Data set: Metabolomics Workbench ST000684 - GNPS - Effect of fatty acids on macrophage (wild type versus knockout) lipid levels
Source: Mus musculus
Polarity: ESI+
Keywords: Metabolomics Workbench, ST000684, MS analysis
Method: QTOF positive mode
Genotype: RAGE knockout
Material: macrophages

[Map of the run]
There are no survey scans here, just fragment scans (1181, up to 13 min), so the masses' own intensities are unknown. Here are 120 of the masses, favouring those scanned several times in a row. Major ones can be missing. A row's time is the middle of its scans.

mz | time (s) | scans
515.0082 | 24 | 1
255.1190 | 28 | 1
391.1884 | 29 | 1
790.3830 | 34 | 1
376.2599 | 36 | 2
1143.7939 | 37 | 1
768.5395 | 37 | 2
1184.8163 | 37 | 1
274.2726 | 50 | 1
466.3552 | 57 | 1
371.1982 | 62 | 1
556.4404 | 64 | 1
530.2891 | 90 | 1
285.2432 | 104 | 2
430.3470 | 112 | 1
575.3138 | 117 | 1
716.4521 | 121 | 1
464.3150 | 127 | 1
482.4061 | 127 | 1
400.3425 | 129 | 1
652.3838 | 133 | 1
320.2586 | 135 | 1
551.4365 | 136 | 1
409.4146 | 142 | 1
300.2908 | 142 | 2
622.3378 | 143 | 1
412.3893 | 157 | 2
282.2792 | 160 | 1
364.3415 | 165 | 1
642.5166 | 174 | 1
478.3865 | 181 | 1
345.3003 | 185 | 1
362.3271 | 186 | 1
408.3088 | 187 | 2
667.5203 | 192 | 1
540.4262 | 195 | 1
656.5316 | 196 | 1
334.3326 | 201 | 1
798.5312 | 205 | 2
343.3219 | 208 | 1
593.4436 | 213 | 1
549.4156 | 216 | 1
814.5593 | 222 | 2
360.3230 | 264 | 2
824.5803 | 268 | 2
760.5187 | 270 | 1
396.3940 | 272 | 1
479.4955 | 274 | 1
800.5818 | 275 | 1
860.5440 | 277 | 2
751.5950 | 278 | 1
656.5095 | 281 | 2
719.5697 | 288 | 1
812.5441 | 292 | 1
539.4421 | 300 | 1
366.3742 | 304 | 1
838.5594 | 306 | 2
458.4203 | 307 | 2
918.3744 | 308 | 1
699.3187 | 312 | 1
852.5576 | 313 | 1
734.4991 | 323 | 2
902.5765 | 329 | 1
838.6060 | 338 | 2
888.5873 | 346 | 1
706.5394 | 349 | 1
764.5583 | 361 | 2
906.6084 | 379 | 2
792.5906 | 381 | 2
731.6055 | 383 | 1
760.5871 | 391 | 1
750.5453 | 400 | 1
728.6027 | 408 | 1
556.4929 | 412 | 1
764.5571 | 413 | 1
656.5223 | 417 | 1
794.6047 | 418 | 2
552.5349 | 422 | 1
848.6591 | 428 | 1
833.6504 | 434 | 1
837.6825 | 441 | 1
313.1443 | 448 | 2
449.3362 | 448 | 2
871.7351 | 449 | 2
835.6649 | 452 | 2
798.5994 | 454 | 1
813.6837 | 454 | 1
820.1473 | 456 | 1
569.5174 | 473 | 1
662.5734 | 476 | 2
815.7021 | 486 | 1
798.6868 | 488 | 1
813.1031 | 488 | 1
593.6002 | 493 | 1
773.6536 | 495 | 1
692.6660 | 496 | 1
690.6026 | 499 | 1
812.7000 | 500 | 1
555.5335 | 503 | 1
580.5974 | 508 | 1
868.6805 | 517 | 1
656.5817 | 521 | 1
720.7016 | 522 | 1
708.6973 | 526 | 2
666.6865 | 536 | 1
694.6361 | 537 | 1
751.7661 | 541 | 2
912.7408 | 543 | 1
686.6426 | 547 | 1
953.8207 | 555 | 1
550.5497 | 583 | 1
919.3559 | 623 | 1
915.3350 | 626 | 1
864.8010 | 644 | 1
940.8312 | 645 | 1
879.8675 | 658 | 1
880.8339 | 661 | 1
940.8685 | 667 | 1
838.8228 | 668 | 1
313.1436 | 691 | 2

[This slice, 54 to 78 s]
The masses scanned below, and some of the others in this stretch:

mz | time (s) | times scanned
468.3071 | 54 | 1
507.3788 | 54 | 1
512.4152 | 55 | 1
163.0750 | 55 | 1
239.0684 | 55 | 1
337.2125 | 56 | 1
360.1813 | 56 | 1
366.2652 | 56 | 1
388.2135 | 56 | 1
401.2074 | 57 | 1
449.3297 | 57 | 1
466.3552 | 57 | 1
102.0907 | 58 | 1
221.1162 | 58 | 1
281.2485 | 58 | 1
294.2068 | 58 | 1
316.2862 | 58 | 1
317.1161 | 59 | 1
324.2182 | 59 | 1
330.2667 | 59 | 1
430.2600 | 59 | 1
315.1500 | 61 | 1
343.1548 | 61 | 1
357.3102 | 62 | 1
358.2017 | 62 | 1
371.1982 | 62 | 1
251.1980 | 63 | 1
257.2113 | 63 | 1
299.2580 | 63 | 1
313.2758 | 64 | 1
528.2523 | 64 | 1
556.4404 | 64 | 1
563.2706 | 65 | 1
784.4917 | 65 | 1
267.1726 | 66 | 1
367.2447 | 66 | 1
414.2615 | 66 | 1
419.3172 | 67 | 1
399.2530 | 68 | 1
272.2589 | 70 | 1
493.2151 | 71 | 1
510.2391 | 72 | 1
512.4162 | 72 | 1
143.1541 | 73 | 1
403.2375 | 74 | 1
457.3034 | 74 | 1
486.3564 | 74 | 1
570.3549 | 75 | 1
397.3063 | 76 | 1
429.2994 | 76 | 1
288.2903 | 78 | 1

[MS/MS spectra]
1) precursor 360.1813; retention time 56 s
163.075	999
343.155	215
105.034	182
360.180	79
[M+NH4]+ of C20H22O5; a weak lead is Di(propylene glycol) dibenzoate, CC(COCC(C)OC(=O)c1ccccc1)OC(=O)c1ccccc1 or something close to it. Confidence 0.58.
Peak assignments:
  105.034 C7H5O+
  163.075 C10H11O2+
  343.155 C20H23O5+ (NH3 lost)
  360.180 C20H26NO5+ (precursor)
Candidates for C20H22O5 [M+NH4]+, with the chance of each:
  0.35 Di(propylene glycol) dibenzoate, CC(COCC(C)OC(=O)c1ccccc1)OC(=O)c1ccccc1
  0.08 3-(3-benzoyloxypropoxy)propyl benzoate, O=C(OCCCOCCCOC(=O)c1ccccc1)c1ccccc1
  0.04 2-(2-benzoyloxypropoxy)propyl benzoate, CC(COC(=O)c1ccccc1)OCC(C)OC(=O)c1ccccc1
  0.03 2-(1-benzoyloxypropan-2-yloxy)propyl benzoate, CC(COC(=O)c1ccccc1)OC(C)COC(=O)c1ccccc1
  0.50 none of these

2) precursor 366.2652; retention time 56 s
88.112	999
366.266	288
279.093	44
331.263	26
Best ion formula, uncertain: C21H36NO4+. Confidence 0.85.
Peak assignments:
  88.112 C5H14N+
  366.266 C21H36NO4+ (precursor)
Candidates for C21H35NO4 [M+H]+, with the chance of each:
  0.05 CCCCCCCCCCCCNC(Cc1ccc(O)c(O)c1)C(=O)O
  0.95 none of these

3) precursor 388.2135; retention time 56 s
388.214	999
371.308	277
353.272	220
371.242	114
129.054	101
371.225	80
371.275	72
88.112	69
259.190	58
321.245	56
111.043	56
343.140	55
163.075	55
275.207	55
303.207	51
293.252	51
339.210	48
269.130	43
Fragments with one fitting formula: 88.112 C5H14N+.

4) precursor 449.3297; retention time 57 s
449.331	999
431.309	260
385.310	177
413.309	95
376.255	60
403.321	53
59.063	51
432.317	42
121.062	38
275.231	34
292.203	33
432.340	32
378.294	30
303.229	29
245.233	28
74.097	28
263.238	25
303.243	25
Precursor loses 2 H2O to 413.309. Fragments with one fitting formula: 74.097 C4H12N+.

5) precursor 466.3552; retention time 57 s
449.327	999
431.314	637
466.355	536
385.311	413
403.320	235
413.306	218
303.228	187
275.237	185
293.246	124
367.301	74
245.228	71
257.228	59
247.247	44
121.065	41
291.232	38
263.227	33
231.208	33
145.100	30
C27H48NO5+; most likely C27H44O5 as [M+NH4]+. No structure assigned. Confidence 0.86.
Peak assignments:
  121.065 C8H9O+
  245.228 C18H29+
  257.228 C19H29+
  275.237 C19H31O+
  293.246 C19H33O2+
  367.301 C26H39O+
  385.311 C26H41O2+
  403.320 C26H43O3+ (CH5NO2 lost)
  413.306 C27H41O3+ (2 H2O + NH3 lost)
  431.314 C27H43O4+ (H2O + NH3 lost)
  449.327 C27H45O5+ (NH3 lost)
  466.355 C27H48NO5+ (precursor)

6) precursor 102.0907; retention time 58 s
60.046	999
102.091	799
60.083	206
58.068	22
Best ion formula, uncertain: C5H12NO+.

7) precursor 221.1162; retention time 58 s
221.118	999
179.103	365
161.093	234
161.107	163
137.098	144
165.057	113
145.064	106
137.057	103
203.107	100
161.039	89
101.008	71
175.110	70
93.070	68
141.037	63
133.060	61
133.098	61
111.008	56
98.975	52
Best ion formula, uncertain: C13H17O3+. A better scan would help confirm this.

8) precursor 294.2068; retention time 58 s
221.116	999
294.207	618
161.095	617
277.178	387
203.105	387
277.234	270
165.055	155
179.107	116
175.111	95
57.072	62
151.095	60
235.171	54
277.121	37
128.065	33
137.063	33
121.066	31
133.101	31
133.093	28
Ion formula C17H28NO3+; adduct and structure open. A better scan would help confirm this. Confidence 0.94.
Peak assignments:
  165.055 C9H9O3+
  175.111 C12H15O+
  179.107 C11H15O2+
  221.116 C13H17O3+ (C4H11N lost)
  235.171 C15H23O2+ (C2H5NO lost)
  277.178 C17H25O3+ (NH3 lost)
  294.207 C17H28NO3+ (precursor)

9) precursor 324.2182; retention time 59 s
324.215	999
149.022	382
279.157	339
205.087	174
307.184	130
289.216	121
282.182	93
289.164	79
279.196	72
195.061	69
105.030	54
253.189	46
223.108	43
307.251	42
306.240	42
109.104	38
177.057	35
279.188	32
Best ion formula, uncertain: C18H30NO4+. A better scan would help confirm this.

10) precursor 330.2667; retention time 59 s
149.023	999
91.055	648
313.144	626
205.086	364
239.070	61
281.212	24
Ion formula C18H36NO4+; adduct and structure open.

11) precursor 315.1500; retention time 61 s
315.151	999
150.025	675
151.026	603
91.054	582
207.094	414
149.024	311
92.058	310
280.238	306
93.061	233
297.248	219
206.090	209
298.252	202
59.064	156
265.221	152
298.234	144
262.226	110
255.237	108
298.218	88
Fragments with one fitting formula: 91.054 C7H7+.

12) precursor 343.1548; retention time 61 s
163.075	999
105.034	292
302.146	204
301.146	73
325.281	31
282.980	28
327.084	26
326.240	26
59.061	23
Ranked ion formulas (unconfirmed): C21H19N4O+ 0.19.

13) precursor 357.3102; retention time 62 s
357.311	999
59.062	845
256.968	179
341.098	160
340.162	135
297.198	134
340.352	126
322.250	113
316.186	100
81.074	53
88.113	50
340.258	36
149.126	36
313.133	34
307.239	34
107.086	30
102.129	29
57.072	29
Best ion formula, uncertain: C20H41N2O3+. This ion alone may not settle the call.

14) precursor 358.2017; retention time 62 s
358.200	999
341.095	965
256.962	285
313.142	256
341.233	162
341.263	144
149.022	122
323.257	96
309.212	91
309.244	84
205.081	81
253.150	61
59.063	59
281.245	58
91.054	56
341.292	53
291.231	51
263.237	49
Best ion formula, uncertain: C21H28NO4+. This spectrum alone may not be enough to confirm it.

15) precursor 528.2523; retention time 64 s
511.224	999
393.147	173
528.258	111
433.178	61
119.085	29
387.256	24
Precursor loses NH3 to 511.224. Ranked ion formulas (unconfirmed): C28H38N3O5S+ 0.55; C31H34N3O5+ 0.10. If C28H38N3O5S+: fragment formulas: 511.224 C28H35N2O5S+, 433.178 C22H29N2O5S+, 393.147 C19H25N2O5S+.

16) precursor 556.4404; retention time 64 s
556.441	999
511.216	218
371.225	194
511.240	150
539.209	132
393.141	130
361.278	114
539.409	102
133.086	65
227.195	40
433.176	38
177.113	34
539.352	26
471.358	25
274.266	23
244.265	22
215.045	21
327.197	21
C28H62NO9+; most likely C28H58O9 as [M+NH4]+. No structure assigned.

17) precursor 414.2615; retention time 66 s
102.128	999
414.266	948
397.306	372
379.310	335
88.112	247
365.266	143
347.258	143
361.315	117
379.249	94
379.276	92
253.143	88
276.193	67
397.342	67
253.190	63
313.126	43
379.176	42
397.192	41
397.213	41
Fragments with one fitting formula: 102.128 C6H16N+, 88.112 C5H14N+.

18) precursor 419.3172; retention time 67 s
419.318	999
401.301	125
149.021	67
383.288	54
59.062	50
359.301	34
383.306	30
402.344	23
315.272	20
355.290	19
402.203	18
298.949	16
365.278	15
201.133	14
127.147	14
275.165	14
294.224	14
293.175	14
Best ion formula, uncertain: C26H43O4+.

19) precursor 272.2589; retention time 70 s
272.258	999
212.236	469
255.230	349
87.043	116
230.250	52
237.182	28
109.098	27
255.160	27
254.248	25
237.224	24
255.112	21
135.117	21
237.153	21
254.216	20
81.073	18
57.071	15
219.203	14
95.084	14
Best ion formula, uncertain: C16H34NO2+. This spectrum alone may not be enough to confirm it. Confidence 0.52.
Peak assignments:
  87.043 C4H7O2+
  135.117 C10H15+
  212.236 C14H30N+ (C2H4O2 lost)
  254.248 C16H32NO+ (H2O lost)
  272.258 C16H34NO2+ (precursor)

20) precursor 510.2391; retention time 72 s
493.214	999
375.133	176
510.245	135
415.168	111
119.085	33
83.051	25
Precursor loses NH3 to 493.214. Ranked ion formulas (unconfirmed): C31H32N3O4+ 0.71; C26H37N3NaO4S+ 0.09. If C31H32N3O4+: peaks explained: 493.214 C31H29N2O4+, 415.168 C30H23O2+, 375.133 C22H19N2O4+.

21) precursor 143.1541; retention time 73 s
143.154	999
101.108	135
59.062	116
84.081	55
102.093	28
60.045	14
Best ion formula, uncertain: C8H19N2+. This spectrum alone may not be enough to confirm it.

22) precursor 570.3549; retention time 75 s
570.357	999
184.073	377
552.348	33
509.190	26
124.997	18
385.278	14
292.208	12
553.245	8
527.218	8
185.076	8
C30H53NO7P+; most likely C30H52NO7P as [M+H]+. No structure assigned. Confidence 0.82. Likely class: Glycerophospholipids.
Peak assignments:
  184.073 C5H15NO4P+
  552.348 C30H51NO6P+ (H2O lost)
  570.357 C30H53NO7P+ (precursor)

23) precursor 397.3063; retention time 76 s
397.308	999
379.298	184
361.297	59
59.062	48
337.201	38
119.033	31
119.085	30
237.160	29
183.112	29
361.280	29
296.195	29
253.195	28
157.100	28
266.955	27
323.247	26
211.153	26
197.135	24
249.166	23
Best ion formula, uncertain: C22H41N2O4+.

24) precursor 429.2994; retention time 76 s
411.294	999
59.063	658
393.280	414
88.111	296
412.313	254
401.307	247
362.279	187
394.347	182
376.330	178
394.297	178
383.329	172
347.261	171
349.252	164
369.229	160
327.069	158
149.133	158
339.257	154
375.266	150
Best ion formula, uncertain: C27H41O4+.

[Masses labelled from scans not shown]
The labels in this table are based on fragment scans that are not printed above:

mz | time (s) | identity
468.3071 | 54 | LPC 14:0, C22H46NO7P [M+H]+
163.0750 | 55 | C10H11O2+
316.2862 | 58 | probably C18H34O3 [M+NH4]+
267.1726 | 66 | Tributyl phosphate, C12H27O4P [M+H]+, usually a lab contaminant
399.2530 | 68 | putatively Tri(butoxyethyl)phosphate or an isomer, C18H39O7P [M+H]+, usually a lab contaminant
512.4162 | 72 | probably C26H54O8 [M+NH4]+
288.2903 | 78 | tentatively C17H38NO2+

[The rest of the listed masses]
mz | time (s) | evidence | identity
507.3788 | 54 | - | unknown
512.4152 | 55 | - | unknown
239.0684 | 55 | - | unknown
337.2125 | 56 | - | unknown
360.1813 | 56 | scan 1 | tentatively Di(propylene glycol) dibenzoate or an isomer, C20H22O5 [M+NH4]+, usually a lab contaminant
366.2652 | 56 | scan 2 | tentatively C21H36NO4+
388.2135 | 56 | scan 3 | unknown
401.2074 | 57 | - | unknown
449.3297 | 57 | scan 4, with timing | probably [M+H]+ of the molecule that gives 466.3552 (C27H44O5)
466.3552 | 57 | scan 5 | probably C27H44O5 [M+NH4]+
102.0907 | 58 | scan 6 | tentatively C5H12NO+
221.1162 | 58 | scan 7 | tentatively C13H17O3+
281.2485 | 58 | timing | probably [M+H-H2O]+ of the molecule that gives 316.2862 (C18H34O3)
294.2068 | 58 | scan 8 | probably C17H28NO3+
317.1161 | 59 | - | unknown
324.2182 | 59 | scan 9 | tentatively C18H30NO4+
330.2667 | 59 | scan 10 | probably C18H36NO4+
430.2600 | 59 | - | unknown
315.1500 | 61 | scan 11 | unknown
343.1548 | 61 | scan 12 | unknown
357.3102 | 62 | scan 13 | tentatively C20H41N2O3+
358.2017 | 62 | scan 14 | tentatively C21H28NO4+
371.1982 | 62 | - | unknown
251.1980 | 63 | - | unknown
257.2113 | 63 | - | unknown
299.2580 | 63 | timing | probably [M+H]+ of the molecule that gives 316.2862 (C18H34O3)
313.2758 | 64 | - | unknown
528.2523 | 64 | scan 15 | unknown
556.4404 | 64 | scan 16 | probably C28H58O9 [M+NH4]+
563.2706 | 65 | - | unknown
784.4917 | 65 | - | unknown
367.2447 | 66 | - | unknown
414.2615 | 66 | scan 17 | unknown
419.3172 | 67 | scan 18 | tentatively C26H43O4+
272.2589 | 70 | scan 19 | tentatively C16H34NO2+
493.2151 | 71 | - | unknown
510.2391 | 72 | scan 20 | unknown
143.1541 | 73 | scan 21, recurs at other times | tentatively C8H19N2+ (perhaps background, or a peak's tail)
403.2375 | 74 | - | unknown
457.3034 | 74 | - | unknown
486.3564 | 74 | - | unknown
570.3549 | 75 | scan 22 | probably C30H52NO7P [M+H]+
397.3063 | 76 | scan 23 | tentatively C22H41N2O4+
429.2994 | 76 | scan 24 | tentatively C27H41O4+

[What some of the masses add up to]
- At 57 s, 2 masses probably come from one molecule, C27H44O5: 466.3552 [M+NH4]+ and 449.3297 [M+H]+.
- At 58 s, 3 masses probably come from one molecule, C18H34O3: 316.2862 [M+NH4]+, 299.2580 [M+H]+ and 281.2485 [M+H-H2O]+.